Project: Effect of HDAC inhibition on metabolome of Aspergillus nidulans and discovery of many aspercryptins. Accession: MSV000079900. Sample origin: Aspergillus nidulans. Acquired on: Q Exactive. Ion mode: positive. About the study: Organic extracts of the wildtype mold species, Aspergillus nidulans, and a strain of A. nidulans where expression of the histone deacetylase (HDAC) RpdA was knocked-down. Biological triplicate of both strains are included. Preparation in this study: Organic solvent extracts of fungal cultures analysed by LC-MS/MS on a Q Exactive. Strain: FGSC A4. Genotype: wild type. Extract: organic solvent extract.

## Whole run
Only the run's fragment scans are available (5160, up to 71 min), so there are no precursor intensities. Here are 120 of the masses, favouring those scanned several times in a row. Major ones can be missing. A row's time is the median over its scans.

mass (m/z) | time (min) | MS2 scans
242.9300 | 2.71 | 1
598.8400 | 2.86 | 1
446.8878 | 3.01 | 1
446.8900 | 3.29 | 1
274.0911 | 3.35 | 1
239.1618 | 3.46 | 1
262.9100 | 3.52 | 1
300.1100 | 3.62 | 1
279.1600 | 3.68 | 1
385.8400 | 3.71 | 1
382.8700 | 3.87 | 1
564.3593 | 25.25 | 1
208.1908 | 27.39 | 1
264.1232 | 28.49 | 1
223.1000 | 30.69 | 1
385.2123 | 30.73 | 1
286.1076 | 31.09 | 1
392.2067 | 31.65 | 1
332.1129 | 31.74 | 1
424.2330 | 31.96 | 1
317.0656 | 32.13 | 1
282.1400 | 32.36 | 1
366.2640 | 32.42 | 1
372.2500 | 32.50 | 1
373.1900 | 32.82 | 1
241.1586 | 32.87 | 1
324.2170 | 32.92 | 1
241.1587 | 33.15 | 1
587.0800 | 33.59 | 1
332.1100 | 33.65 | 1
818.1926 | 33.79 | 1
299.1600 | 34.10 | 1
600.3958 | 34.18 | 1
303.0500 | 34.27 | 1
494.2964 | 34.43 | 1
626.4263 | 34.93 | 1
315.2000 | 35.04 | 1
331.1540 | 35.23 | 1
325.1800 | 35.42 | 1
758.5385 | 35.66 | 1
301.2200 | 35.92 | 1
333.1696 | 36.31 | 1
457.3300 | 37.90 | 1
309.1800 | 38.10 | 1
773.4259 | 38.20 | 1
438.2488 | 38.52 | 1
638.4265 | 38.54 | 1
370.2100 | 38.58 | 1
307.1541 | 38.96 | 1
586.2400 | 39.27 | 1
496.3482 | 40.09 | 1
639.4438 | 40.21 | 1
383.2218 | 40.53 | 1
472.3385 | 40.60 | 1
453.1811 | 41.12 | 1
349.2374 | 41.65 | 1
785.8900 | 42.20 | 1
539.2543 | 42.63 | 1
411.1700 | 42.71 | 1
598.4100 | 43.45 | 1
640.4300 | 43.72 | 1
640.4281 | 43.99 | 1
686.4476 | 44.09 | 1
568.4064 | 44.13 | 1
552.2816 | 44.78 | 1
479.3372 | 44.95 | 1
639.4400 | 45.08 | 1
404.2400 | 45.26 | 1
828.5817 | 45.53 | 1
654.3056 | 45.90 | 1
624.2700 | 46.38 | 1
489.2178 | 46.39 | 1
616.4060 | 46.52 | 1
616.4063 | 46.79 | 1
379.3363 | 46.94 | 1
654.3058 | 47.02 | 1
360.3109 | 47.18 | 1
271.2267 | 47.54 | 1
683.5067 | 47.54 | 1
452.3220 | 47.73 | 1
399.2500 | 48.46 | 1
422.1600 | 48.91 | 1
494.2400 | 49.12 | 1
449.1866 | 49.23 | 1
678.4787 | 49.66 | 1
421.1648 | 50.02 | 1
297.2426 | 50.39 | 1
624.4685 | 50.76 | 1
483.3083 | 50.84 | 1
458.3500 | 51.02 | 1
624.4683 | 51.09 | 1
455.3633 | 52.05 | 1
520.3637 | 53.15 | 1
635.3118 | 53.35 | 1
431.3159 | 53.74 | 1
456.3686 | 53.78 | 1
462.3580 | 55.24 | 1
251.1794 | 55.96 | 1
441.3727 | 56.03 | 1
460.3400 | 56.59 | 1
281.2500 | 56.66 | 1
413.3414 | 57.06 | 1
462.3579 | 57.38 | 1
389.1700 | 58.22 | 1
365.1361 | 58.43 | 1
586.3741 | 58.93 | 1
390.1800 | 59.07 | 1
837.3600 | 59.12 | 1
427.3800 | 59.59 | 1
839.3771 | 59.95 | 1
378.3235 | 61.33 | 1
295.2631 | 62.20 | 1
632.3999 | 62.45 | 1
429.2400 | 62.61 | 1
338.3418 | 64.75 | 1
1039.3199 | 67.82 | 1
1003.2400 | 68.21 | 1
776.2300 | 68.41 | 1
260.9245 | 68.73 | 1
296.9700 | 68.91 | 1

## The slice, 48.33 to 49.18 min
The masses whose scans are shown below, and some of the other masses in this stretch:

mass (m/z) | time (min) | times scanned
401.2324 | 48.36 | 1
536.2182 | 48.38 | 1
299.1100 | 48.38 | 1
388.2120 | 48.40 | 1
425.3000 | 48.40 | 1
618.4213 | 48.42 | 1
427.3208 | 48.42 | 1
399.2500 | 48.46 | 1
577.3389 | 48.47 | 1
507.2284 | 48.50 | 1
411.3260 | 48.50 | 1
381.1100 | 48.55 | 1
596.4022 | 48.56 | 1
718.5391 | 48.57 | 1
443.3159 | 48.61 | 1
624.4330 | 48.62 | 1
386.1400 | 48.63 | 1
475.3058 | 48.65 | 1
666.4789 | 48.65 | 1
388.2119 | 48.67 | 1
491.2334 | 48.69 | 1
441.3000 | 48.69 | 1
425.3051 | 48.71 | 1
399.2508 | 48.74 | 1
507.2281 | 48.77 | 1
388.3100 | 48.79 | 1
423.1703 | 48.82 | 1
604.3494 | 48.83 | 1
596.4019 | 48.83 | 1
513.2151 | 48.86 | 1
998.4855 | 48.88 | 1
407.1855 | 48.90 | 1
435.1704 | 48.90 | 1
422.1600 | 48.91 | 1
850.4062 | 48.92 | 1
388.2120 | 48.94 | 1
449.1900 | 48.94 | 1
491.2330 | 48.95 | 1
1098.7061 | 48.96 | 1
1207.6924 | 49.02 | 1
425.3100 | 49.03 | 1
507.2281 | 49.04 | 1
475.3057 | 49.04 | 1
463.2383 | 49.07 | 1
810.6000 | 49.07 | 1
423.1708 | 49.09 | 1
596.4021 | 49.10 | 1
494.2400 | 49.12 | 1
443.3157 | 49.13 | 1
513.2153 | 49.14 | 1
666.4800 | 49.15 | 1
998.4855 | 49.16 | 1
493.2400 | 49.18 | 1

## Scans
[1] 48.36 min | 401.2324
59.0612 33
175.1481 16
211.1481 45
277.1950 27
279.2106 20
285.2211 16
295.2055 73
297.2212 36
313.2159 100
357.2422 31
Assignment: The ion is C24H33O5+. Likely class: Steroids and steroid derivatives.
Annotated peaks:
175.1481 C13H19+
211.1481 C16H19+
277.1950 C21H25+
279.2106 C21H27+
285.2211 C20H29O+
295.2055 C21H27O+
297.2212 C21H29O+
313.2159 C21H29O2+
357.2422 C23H33O3+

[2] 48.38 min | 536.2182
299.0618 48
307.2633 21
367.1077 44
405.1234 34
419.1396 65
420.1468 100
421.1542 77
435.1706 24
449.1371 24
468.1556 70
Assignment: Mass differences fit C5H8 to 468.1556.

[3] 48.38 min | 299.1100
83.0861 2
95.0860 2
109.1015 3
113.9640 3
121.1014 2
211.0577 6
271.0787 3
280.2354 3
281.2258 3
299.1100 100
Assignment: Ion formula probably C12H20NaO7+.
Possible structures for C12H20O7 [M+Na]+ (probability):
Triethyl citrate, CCOC(=O)CC(O)(CC(=O)OCC)C(=O)OCC: 25%
other: 75%
Annotated peaks:
83.0861 C6H11+
95.0860 C7H11+
109.1015 C8H13+
121.1014 C9H13+
211.0577 C8H12NaO5+
271.0787 C10H16NaO7+
299.1100 precursor

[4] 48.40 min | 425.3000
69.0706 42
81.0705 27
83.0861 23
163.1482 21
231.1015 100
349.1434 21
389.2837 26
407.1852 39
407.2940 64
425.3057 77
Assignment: Small ions: 163.1482 C12H19+, 83.0861 C6H11+, 81.0705 C6H9+, 69.0706 C5H9+.

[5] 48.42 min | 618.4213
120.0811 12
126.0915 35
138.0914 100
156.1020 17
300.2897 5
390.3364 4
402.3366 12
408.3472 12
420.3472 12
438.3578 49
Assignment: Probably HexCer 26:2;O4, C32H59NO10, as [M+H]+.
Annotated peaks:
120.0811 C8H10N+
126.0915 C7H12NO+
138.0914 C8H12NO+
156.1020 C8H14NO2+
300.2897 C18H38NO2+
390.3364 C25H44NO2+
408.3472 C25H46NO3+
420.3472 C26H46NO3+
438.3578 C26H48NO4+

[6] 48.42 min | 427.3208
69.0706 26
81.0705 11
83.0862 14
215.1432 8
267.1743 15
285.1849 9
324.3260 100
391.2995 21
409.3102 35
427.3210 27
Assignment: Ion formula probably C28H43O3+.
Annotated peaks:
69.0706 C5H9+
81.0705 C6H9+
83.0862 C6H11+
215.1432 C15H19O+
267.1743 C19H23O+
285.1849 C19H25O2+
391.2995 C28H39O+
409.3102 C28H41O2+
427.3210 precursor

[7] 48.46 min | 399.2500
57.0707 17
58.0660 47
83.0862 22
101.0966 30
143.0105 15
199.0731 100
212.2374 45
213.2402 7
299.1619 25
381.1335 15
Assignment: [M+H]+ of C18H39O7P, probably Tri(butoxyethyl)phosphate, CCCCOCCOP(=O)(OCCOCCCC)OCCOCCCC. Likely class: Organic phosphoric acids and derivatives.
Possible structures for C18H39O7P [M+H]+ (probability):
Tri(butoxyethyl)phosphate, CCCCOCCOP(=O)(OCCOCCCC)OCCOCCCC: 79%
tris[2-(2-methylpropoxy)ethyl] phosphate, CC(C)COCCOP(=O)(OCCOCC(C)C)OCCOCC(C)C: 4%
other: 17%
Annotated peaks:
57.0707 C4H9+ from *CCCC
83.0862 C6H11+
101.0966 C6H13O+ from *CCOCCCC
143.0105 C2H8O5P+
199.0731 C6H16O5P+
299.1619 C12H28O6P+ from *OP(=O)(OCCOCCCC)OCCOCCCC

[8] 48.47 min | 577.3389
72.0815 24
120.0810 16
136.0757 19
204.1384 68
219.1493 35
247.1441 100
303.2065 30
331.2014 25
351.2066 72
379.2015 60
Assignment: Likely formula C33H44N4O5 ([M+H]+, ion C33H45N4O5+). Likely class: Carboxylic acids and derivatives.
Possible structures for C33H44N4O5 [M+H]+ (probability):
CC(C)=CCOc1ccc(CC2NC(=O)C(C(C)C)NC(=O)C(C(C)C)NC(=O)C(Cc3ccccc3)NC2=O)cc1 (in silico): 10%
CC(C)=CCOc1ccc(CC2NC(=O)C(Cc3ccccc3)NC(=O)C(C(C)C)NC(=O)C(C(C)C)NC2=O)cc1 (in silico): 4%
other: 86%
Annotated peaks:
72.0815 C4H10N+
120.0810 C8H10N+
136.0757 C8H10NO+
204.1384 C13H18NO+
219.1493 C13H19N2O+
247.1441 C14H19N2O2+
303.2065 C18H27N2O2+
331.2014 C19H27N2O3+
351.2066 C22H27N2O2+
379.2015 C23H27N2O3+

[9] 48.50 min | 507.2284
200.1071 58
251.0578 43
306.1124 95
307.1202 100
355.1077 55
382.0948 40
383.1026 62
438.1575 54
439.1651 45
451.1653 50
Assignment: Likely formula C32H30N2O4 ([M+H]+, ion C32H31N2O4+).
Possible structures for C32H30N2O4 [M+H]+ (probability):
Asterriquinone CT5, CC(C)=CCc1[nH]c2ccccc2c1C1=C(O)C(=O)C(c2c(CC=C(C)C)[nH]c3ccccc23)=C(O)C1=O: 16%
CC(C)=CCc1ccc2c(C3=C(O)C(=O)C(c4c(CC=C(C)C)[nH]c5ccccc45)=C(O)C3=O)c[nH]c2c1: 7%
Demethylasterriquinone B1, C=CC(C)(C)c1[nH]c2ccccc2c1C1=C(O)C(=O)C(c2c[nH]c3c(CC=C(C)C)cccc23)=C(O)C1=O: 4%
other: 73%
Annotated peaks:
200.1071 C13H14NO+
251.0578 C15H9NO3+•
306.1124 C19H16NO3+
307.1202 C19H17NO3+•
355.1077 C22H15N2O3+
382.0948 C23H14N2O4+•
383.1026 C23H15N2O4+
438.1575 C27H22N2O4+•
439.1651 C27H23N2O4+
451.1653 C28H23N2O4+

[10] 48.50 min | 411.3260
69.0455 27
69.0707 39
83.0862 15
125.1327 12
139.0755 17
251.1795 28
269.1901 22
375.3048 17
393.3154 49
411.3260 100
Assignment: The ion is C28H43O2+. Likely class: Steroids and steroid derivatives.
Annotated peaks:
69.0707 C5H9+
83.0862 C6H11+
125.1327 C9H17+
139.0755 C8H11O2+
251.1795 C19H23+
269.1901 C19H25O+
375.3048 C28H39+
393.3154 C28H41O+
411.3260 precursor

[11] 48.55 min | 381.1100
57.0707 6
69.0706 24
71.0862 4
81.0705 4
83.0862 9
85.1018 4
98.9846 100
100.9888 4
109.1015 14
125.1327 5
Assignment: Small ions: 125.1327 C9H17+, 109.1015 C8H13+, 83.0862 C6H11+, 69.0706 C5H9+, 57.0707 C4H9+. Tentative formulas, best first: C18H22O7P+, score 0.23.

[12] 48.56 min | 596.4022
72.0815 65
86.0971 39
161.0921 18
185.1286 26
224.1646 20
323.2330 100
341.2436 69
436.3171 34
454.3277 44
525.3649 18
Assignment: Likely formula C30H53N5O7 ([M+H]+, ion C30H54N5O7+). Likely class: Peptidomimetics.
Annotated peaks:
72.0815 C4H10N+
86.0971 C5H12N+
161.0921 C6H13N2O3+
185.1286 C9H17N2O2+
224.1646 C13H22NO2+
323.2330 C18H31N2O3+
341.2436 C18H33N2O4+
436.3171 C24H42N3O4+
454.3277 C24H44N3O5+
525.3649 C27H49N4O6+

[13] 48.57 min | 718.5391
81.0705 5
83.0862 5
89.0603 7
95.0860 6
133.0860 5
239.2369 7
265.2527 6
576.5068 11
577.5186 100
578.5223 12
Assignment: [M+H]+ of PE 34:1, C39H76NO8P (rule-based lipid annotation).
Annotated peaks:
81.0705 C6H9+
83.0862 C6H11+
95.0860 C7H11+
239.2369 C16H31O+
265.2527 C18H33O+
577.5186 C37H69O4+

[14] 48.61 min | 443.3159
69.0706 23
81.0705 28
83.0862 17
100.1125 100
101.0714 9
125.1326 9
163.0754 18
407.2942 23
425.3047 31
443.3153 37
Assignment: Likely formula C28H42O4 ([M+H]+, ion C28H43O4+).
Annotated peaks:
69.0706 C5H9+
81.0705 C6H9+
83.0862 C6H11+
125.1326 C9H17+
163.0754 C10H11O2+
407.2942 C28H39O2+
425.3047 C28H41O3+
443.3153 precursor

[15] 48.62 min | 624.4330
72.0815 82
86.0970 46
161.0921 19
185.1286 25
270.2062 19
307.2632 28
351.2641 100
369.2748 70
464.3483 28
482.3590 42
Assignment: Tentatively emericellamide F, CCCCCCCCC(C)C1CC(=O)NCC(=O)NC(C(C)C)C(=O)NC(CC(C)C)C(=O)NC(C)C(=O)NC(C)C(=O)O1 or a related isomer (C32H57N5O7, [M+H]+). Likely class: Peptidomimetics.
Possible structures for C32H57N5O7 [M+H]+ (probability):
emericellamide F, CCCCCCCCC(C)C1CC(=O)NCC(=O)NC(C(C)C)C(=O)NC(CC(C)C)C(=O)NC(C)C(=O)NC(C)C(=O)O1: 24%
emericellamide E, CCCCCCCCCC1OC(=O)C(C)NC(=O)C(C)NC(=O)C(CC(C)C)NC(=O)C(C(C)C)NC(=O)CNC(=O)C1C: 11%
other: 65%
Annotated peaks:
72.0815 C4H10N+
86.0970 C5H12N+
161.0921 C6H13N2O3+
185.1286 C9H17N2O2+
307.2632 C20H35O2+
464.3483 C26H46N3O4+
482.3590 C26H48N3O5+

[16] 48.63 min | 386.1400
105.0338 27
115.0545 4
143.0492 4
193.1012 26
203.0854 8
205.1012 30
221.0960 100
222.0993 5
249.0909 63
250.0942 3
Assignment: Tentative formulas, best first: C21H21FNO5+, score 0.38; C24H20NO4+, score 0.26.

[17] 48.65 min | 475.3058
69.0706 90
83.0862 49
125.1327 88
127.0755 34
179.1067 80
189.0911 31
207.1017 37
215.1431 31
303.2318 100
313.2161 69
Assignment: The ion is C28H43O6+.
Annotated peaks:
69.0706 C5H9+
83.0862 C6H11+
125.1327 C9H17+
127.0755 C7H11O2+
179.1067 C11H15O2+
189.0911 C12H13O2+
207.1017 C12H15O3+
215.1431 C15H19O+
303.2318 C20H31O2+
313.2161 C21H29O2+

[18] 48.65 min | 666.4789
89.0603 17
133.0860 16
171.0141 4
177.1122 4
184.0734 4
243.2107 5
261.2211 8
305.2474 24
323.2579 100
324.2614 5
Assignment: Ion formula probably C34H68NO11+.
Possible structures for C34H64O11 [M+NH4]+ (probability):
O=CCCCCCCCC=CCCCCCCCC(=O)OCCOCCOCCOCCOCCOCCOCCOCCO (in silico): 7%
CCCCCC1OC1CC=CCCCCCCCC(=O)OCCOCCOCCOCCOCCOCCOCCOCCO (in silico): 4%
other: 89%
Annotated peaks:
89.0603 C4H9O2+
133.0860 C6H13O3+
177.1122 C8H17O4+
243.2107 C18H27+
261.2211 C18H29O+
305.2474 C20H33O2+
323.2579 C20H35O3+

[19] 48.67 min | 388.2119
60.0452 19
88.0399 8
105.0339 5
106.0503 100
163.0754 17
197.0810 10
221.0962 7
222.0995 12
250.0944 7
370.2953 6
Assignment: Ion formula probably C22H30NO5+. A better scan would help confirm this.
Annotated peaks:
60.0452 C2H6NO+
88.0399 C3H6NO2+
105.0339 C7H5O+
106.0503 C3H8NO3+
163.0754 C10H11O2+
197.0810 C10H13O4+

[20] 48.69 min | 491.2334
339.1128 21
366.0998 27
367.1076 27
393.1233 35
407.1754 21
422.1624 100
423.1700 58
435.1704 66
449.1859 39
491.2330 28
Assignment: The ion is C32H31N2O3+. Likely class: Prenol lipids.
Annotated peaks:
339.1128 C22H15N2O2+
366.0998 C23H14N2O3+•
367.1076 C23H15N2O3+
393.1233 C25H17N2O3+
407.1754 C27H23N2O2+
422.1624 C27H22N2O3+•
423.1700 C27H23N2O3+
435.1704 C28H23N2O3+
449.1859 C29H25N2O3+
491.2330 precursor

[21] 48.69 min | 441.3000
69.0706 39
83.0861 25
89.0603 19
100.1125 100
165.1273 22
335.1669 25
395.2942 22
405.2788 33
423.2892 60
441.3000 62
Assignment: Ion formula probably C28H41O4+.
Annotated peaks:
69.0706 C5H9+
83.0861 C6H11+
165.1273 C11H17O+
395.2942 C27H39O2+
405.2788 C28H37O2+
423.2892 C28H39O3+
441.3000 precursor

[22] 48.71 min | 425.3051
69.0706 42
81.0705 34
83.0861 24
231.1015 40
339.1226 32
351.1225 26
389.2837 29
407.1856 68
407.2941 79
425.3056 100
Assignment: The ion is C28H41O3+.
Annotated peaks:
69.0706 C5H9+
81.0705 C6H9+
83.0861 C6H11+
231.1015 C14H15O3+
389.2837 C28H37O+
407.2941 C28H39O2+
425.3056 precursor

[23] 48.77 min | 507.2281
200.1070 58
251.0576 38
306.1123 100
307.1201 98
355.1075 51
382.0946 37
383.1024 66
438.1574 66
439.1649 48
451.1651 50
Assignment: Likely formula C32H30N2O4 ([M+H]+, ion C32H31N2O4+).
Possible structures for C32H30N2O4 [M+H]+ (probability):
Asterriquinone CT5, CC(C)=CCc1[nH]c2ccccc2c1C1=C(O)C(=O)C(c2c(CC=C(C)C)[nH]c3ccccc23)=C(O)C1=O: 16%
CC(C)=CCc1ccc2c(C3=C(O)C(=O)C(c4c(CC=C(C)C)[nH]c5ccccc45)=C(O)C3=O)c[nH]c2c1: 7%
Demethylasterriquinone B1, C=CC(C)(C)c1[nH]c2ccccc2c1C1=C(O)C(=O)C(c2c[nH]c3c(CC=C(C)C)cccc23)=C(O)C1=O: 4%
other: 73%
Annotated peaks:
200.1070 C13H14NO+
251.0576 C15H9NO3+•
306.1123 C19H16NO3+
307.1201 C19H17NO3+•
355.1075 C22H15N2O3+
382.0946 C23H14N2O4+•
383.1024 C23H15N2O4+
438.1574 C27H22N2O4+•
439.1649 C27H23N2O4+
451.1651 C28H23N2O4+

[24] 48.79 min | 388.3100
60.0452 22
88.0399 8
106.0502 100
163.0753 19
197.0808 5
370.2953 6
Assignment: Small ions: 106.0502 C3H8NO3+, 88.0399 C3H6NO2+, 60.0452 C2H6NO+.

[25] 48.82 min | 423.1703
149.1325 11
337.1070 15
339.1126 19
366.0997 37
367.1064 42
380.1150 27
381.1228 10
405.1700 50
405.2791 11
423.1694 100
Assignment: Small ions: 149.1325 C11H17+.

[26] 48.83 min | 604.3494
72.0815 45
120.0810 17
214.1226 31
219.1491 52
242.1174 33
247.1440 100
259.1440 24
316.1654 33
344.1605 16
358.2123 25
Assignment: Tentatively Nidulanin A, C=CC(C)(C)Nc1ccccc1C(=O)CC1NC(=O)C(C(C)C)NC(=O)C(C(C)C)NC(=O)C(Cc2ccccc2)NC1=O or a related isomer (C34H45N5O5, [M+H]+). Likely class: Carboxylic acids and derivatives.
Annotated peaks:
72.0815 C4H10N+
120.0810 C8H10N+
214.1226 C14H16NO+
219.1491 C13H19N2O+
242.1174 C15H16NO2+
247.1440 C14H19N2O2+
259.1440 C15H19N2O2+
316.1654 C17H22N3O3+
344.1605 C18H22N3O4+
358.2123 C20H28N3O3+

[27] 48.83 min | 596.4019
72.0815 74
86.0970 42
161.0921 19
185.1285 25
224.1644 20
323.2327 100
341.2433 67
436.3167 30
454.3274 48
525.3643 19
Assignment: Likely formula C30H53N5O7 ([M+H]+, ion C30H54N5O7+). Likely class: Peptidomimetics.
Annotated peaks:
72.0815 C4H10N+
86.0970 C5H12N+
161.0921 C6H13N2O3+
185.1285 C9H17N2O2+
224.1644 C13H22NO2+
436.3167 C24H42N3O4+
454.3274 C24H44N3O5+
525.3643 C27H49N4O6+

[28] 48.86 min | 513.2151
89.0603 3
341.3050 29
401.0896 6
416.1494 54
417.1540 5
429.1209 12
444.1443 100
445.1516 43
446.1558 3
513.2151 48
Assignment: Likely formula C32H30N2O3 ([M+Na]+, ion C32H30N2NaO3+). Another ion of the same compound would help confirm this.
Annotated peaks:
401.0896 C24H14N2NaO3+
416.1494 C26H21N2NaO2+•
429.1209 C26H18N2NaO3+
444.1443 C27H21N2NaO3+•
513.2151 precursor

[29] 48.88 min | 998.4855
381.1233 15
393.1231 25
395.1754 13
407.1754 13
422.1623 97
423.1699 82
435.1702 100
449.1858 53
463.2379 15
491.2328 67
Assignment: Likely formula C32H30N2O3 ([2M+NH4]+, ion C64H64N5O6+). Another ion of the same compound would help confirm this.

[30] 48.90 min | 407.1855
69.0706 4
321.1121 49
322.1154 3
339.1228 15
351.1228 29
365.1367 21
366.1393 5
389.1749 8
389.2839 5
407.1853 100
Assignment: Likely formula C25H26O5 ([M+H]+, ion C25H27O5+).
Possible structures for C25H26O5 [M+H]+ (probability):
Shamixanthone, C=C(C)C1COc2c(C)cc3oc4c(CC=C(C)C)ccc(O)c4c(=O)c3c2C1O: 9%
CC(C)=CCc1cc2c(cc1O)OCC1(O)c3cc4c(cc3OC21)C=CC(C)(C)O4: 3%
other: 88%
Annotated peaks:
69.0706 C5H9+
321.1121 C20H17O4+
339.1228 C20H19O5+
351.1228 C21H19O5+
389.1749 C25H25O4+
407.1853 precursor

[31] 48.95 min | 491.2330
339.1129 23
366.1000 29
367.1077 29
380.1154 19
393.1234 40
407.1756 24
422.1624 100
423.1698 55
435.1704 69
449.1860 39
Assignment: The ion is C32H31N2O3+. Likely class: Prenol lipids.
Annotated peaks:
339.1129 C22H15N2O2+
366.1000 C23H14N2O3+•
367.1077 C23H15N2O3+
380.1154 C24H16N2O3+•
393.1234 C25H17N2O3+
407.1756 C27H23N2O2+
422.1624 C27H22N2O3+•
423.1698 C27H23N2O3+
435.1704 C28H23N2O3+
449.1860 C29H25N2O3+

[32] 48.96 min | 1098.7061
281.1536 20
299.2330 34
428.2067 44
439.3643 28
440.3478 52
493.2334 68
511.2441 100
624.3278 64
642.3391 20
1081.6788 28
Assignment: No annotation.

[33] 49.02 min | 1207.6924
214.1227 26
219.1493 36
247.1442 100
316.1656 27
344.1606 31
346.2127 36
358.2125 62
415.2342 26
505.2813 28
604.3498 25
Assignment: Tentatively Nidulanin A, C=CC(C)(C)Nc1ccccc1C(=O)CC1NC(=O)C(C(C)C)NC(=O)C(C(C)C)NC(=O)C(Cc2ccccc2)NC1=O or a related isomer (C34H45N5O5, [2M+H]+). Another ion of the same compound would help confirm this.
Annotated peaks:
214.1227 C14H16NO+
219.1493 C13H19N2O+
247.1442 C14H19N2O2+
316.1656 C17H22N3O3+
344.1606 C18H22N3O4+
346.2127 C19H28N3O3+

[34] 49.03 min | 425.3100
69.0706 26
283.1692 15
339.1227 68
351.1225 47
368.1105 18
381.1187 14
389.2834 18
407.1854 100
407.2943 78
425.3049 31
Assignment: Ion formula probably C21H45O8+. This spectrum alone may not be enough to confirm it. Some main peaks are unassigned, so the spectrum may be mixed.

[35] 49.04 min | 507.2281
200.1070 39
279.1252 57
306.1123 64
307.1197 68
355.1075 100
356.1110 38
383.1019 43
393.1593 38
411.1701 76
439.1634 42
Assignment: Likely formula C32H30N2O4 ([M+H]+, ion C32H31N2O4+).
Possible structures for C32H30N2O4 [M+H]+ (probability):
Asterriquinone CT5, CC(C)=CCc1[nH]c2ccccc2c1C1=C(O)C(=O)C(c2c(CC=C(C)C)[nH]c3ccccc23)=C(O)C1=O: 16%
CC(C)=CCc1ccc2c(C3=C(O)C(=O)C(c4c(CC=C(C)C)[nH]c5ccccc45)=C(O)C3=O)c[nH]c2c1: 7%
Demethylasterriquinone B1, C=CC(C)(C)c1[nH]c2ccccc2c1C1=C(O)C(=O)C(c2c[nH]c3c(CC=C(C)C)cccc23)=C(O)C1=O: 4%
other: 73%
Annotated peaks:
200.1070 C13H14NO+
279.1252 C18H17NO2+•
306.1123 C19H16NO3+
355.1075 C22H15N2O3+
393.1593 C26H21N2O2+
411.1701 C26H23N2O3+

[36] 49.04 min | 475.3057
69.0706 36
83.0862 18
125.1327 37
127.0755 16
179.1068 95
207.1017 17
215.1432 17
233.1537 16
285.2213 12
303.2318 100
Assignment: The ion is C28H43O6+.
Annotated peaks:
69.0706 C5H9+
83.0862 C6H11+
125.1327 C9H17+
127.0755 C7H11O2+
179.1068 C11H15O2+
207.1017 C12H15O3+
215.1432 C15H19O+
233.1537 C15H21O2+
285.2213 C20H29O+
303.2318 C20H31O2+

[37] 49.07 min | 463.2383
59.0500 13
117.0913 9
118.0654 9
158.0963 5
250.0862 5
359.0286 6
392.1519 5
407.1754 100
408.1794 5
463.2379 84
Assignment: Mass differences fit C4H8 to 407.1754. Small ions: 118.0654 C8H8N+, 117.0913 C6H13O2+, 59.0500 C3H7O+. Tentative formulas, best first: C23H35N4O4S+, score 0.16.

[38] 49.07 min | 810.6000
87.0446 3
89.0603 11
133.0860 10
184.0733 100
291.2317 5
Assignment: PC 38:4, C46H84NO8P, [M+H]+; phosphatidylcholine by its class-specific fragments. Sum composition; the individual chains are not resolved.
Annotated peaks:
184.0733 C5H15NO4P+
291.2317 C19H31O2+

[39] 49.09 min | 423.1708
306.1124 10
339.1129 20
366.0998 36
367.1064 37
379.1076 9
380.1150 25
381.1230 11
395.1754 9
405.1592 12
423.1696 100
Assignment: The ion is best explained as C20H20FN8O2+.
Annotated peaks:
306.1124 C12H13FN7O2+
339.1129 C15H12FN8O+
366.0998 C16H11FN8O2+•
367.1064 C16H12FN8O2+
379.1076 C17H12FN8O2+
380.1150 C17H13FN8O2+•
381.1230 C17H14FN8O2+
395.1754 C19H20FN8O+
405.1592 C20H18FN8O+
423.1696 precursor

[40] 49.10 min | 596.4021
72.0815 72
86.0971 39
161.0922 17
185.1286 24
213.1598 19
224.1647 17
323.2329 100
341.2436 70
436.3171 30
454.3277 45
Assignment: Likely formula C30H53N5O7 ([M+H]+, ion C30H54N5O7+). Likely class: Peptidomimetics.
Annotated peaks:
72.0815 C4H10N+
86.0971 C5H12N+
161.0922 C6H13N2O3+
185.1286 C9H17N2O2+
213.1598 C11H21N2O2+
224.1647 C13H22NO2+
323.2329 C18H31N2O3+
341.2436 C18H33N2O4+
436.3171 C24H42N3O4+
454.3277 C24H44N3O5+

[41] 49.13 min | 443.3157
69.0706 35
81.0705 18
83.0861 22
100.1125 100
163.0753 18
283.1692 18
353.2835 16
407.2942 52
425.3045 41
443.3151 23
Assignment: Likely formula C28H42O4 ([M+H]+, ion C28H43O4+).
Annotated peaks:
69.0706 C5H9+
81.0705 C6H9+
83.0861 C6H11+
163.0753 C10H11O2+
283.1692 C19H23O2+
353.2835 C25H37O+
407.2942 C28H39O2+
425.3045 C28H41O3+
443.3151 precursor

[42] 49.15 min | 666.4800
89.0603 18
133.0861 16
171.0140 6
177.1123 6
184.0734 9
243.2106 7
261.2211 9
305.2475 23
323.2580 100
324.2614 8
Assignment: Ion formula probably C34H68NO11+.
Possible structures for C34H64O11 [M+NH4]+ (probability):
O=CCCCCCCCC=CCCCCCCCC(=O)OCCOCCOCCOCCOCCOCCOCCOCCO (in silico): 7%
CCCCCC1OC1CC=CCCCCCCCC(=O)OCCOCCOCCOCCOCCOCCOCCOCCO (in silico): 4%
other: 89%
Annotated peaks:
89.0603 C4H9O2+
133.0861 C6H13O3+
177.1123 C8H17O4+
243.2106 C18H27+
261.2211 C18H29O+
305.2475 C20H33O2+
323.2580 C20H35O3+

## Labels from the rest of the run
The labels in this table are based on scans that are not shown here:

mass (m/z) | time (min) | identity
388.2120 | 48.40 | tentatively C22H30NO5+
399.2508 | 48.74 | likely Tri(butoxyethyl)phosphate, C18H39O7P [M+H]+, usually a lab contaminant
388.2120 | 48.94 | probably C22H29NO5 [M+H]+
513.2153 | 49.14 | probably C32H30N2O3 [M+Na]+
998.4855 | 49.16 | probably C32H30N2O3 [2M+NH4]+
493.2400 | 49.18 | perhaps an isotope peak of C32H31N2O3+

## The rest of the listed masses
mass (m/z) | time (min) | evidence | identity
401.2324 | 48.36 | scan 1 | C24H33O5+
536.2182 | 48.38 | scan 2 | unlabelled
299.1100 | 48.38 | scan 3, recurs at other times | tentatively C12H20NaO7+ (perhaps background, or a peak's tail)
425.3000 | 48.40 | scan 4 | unlabelled
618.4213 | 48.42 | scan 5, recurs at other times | likely HexCer 26:2;O4, C32H59NO10 [M+H]+ (perhaps background, or a peak's tail)
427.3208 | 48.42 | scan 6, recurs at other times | tentatively C28H43O3+ (perhaps background, or a peak's tail)
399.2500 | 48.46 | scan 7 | likely Tri(butoxyethyl)phosphate, C18H39O7P [M+H]+, usually a lab contaminant
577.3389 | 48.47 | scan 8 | probably C33H44N4O5 [M+H]+
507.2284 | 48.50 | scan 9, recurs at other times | probably C32H30N2O4 [M+H]+ (perhaps background, or a peak's tail)
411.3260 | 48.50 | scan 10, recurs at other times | C28H43O2+ (perhaps background, or a peak's tail)
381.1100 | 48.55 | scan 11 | unlabelled
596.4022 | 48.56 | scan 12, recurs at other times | probably C30H53N5O7 [M+H]+ (perhaps background, or a peak's tail)
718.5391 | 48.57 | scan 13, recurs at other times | PE 34:1, C39H76NO8P [M+H]+ (perhaps background, or a peak's tail)
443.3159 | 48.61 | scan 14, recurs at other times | probably C28H42O4 [M+H]+ (perhaps background, or a peak's tail)
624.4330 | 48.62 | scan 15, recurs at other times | tentatively emericellamide F or an isomer, C32H57N5O7 [M+H]+ (perhaps background, or a peak's tail)
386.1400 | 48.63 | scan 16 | unlabelled
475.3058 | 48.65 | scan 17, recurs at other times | C28H43O6+ (perhaps background, or a peak's tail)
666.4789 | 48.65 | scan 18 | tentatively C34H68NO11+
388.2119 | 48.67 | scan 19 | tentatively C22H30NO5+
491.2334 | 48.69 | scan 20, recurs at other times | C32H31N2O3+ (perhaps background, or a peak's tail)
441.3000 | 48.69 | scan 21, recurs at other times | tentatively C28H41O4+ (perhaps background, or a peak's tail)
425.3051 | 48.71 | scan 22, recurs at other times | C28H41O3+ (perhaps background, or a peak's tail)
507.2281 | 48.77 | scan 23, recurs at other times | probably C32H30N2O4 [M+H]+ (perhaps background, or a peak's tail)
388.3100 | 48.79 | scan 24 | unlabelled
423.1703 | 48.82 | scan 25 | unlabelled
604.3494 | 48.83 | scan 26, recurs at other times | tentatively Nidulanin A or an isomer, C34H45N5O5 [M+H]+ (perhaps background, or a peak's tail)
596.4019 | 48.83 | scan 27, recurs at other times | probably C30H53N5O7 [M+H]+ (perhaps background, or a peak's tail)
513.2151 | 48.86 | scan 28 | probably C32H30N2O3 [M+Na]+
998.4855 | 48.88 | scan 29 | probably C32H30N2O3 [2M+NH4]+
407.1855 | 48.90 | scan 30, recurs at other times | probably C25H26O5 [M+H]+ (perhaps background, or a peak's tail)
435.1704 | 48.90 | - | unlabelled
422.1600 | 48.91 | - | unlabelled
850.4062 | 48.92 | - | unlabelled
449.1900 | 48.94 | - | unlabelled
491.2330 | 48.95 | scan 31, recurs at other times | C32H31N2O3+ (perhaps background, or a peak's tail)
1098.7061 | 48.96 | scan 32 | unlabelled
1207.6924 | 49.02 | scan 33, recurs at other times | tentatively Nidulanin A or an isomer, C34H45N5O5 [2M+H]+ (perhaps background, or a peak's tail)
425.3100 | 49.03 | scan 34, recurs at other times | tentatively C21H45O8+ (the spectrum may be mixed) (perhaps background, or a peak's tail)
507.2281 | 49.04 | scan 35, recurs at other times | probably C32H30N2O4 [M+H]+ (perhaps background, or a peak's tail)
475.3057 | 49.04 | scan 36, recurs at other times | C28H43O6+ (perhaps background, or a peak's tail)
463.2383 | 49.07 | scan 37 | unlabelled
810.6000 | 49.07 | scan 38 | PC 38:4, C46H84NO8P [M+H]+
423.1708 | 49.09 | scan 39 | C20H20FN8O2+
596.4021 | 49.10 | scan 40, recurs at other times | probably C30H53N5O7 [M+H]+ (perhaps background, or a peak's tail)
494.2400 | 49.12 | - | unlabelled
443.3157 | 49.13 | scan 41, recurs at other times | probably C28H42O4 [M+H]+ (perhaps background, or a peak's tail)
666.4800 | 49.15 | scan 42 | tentatively C34H68NO11+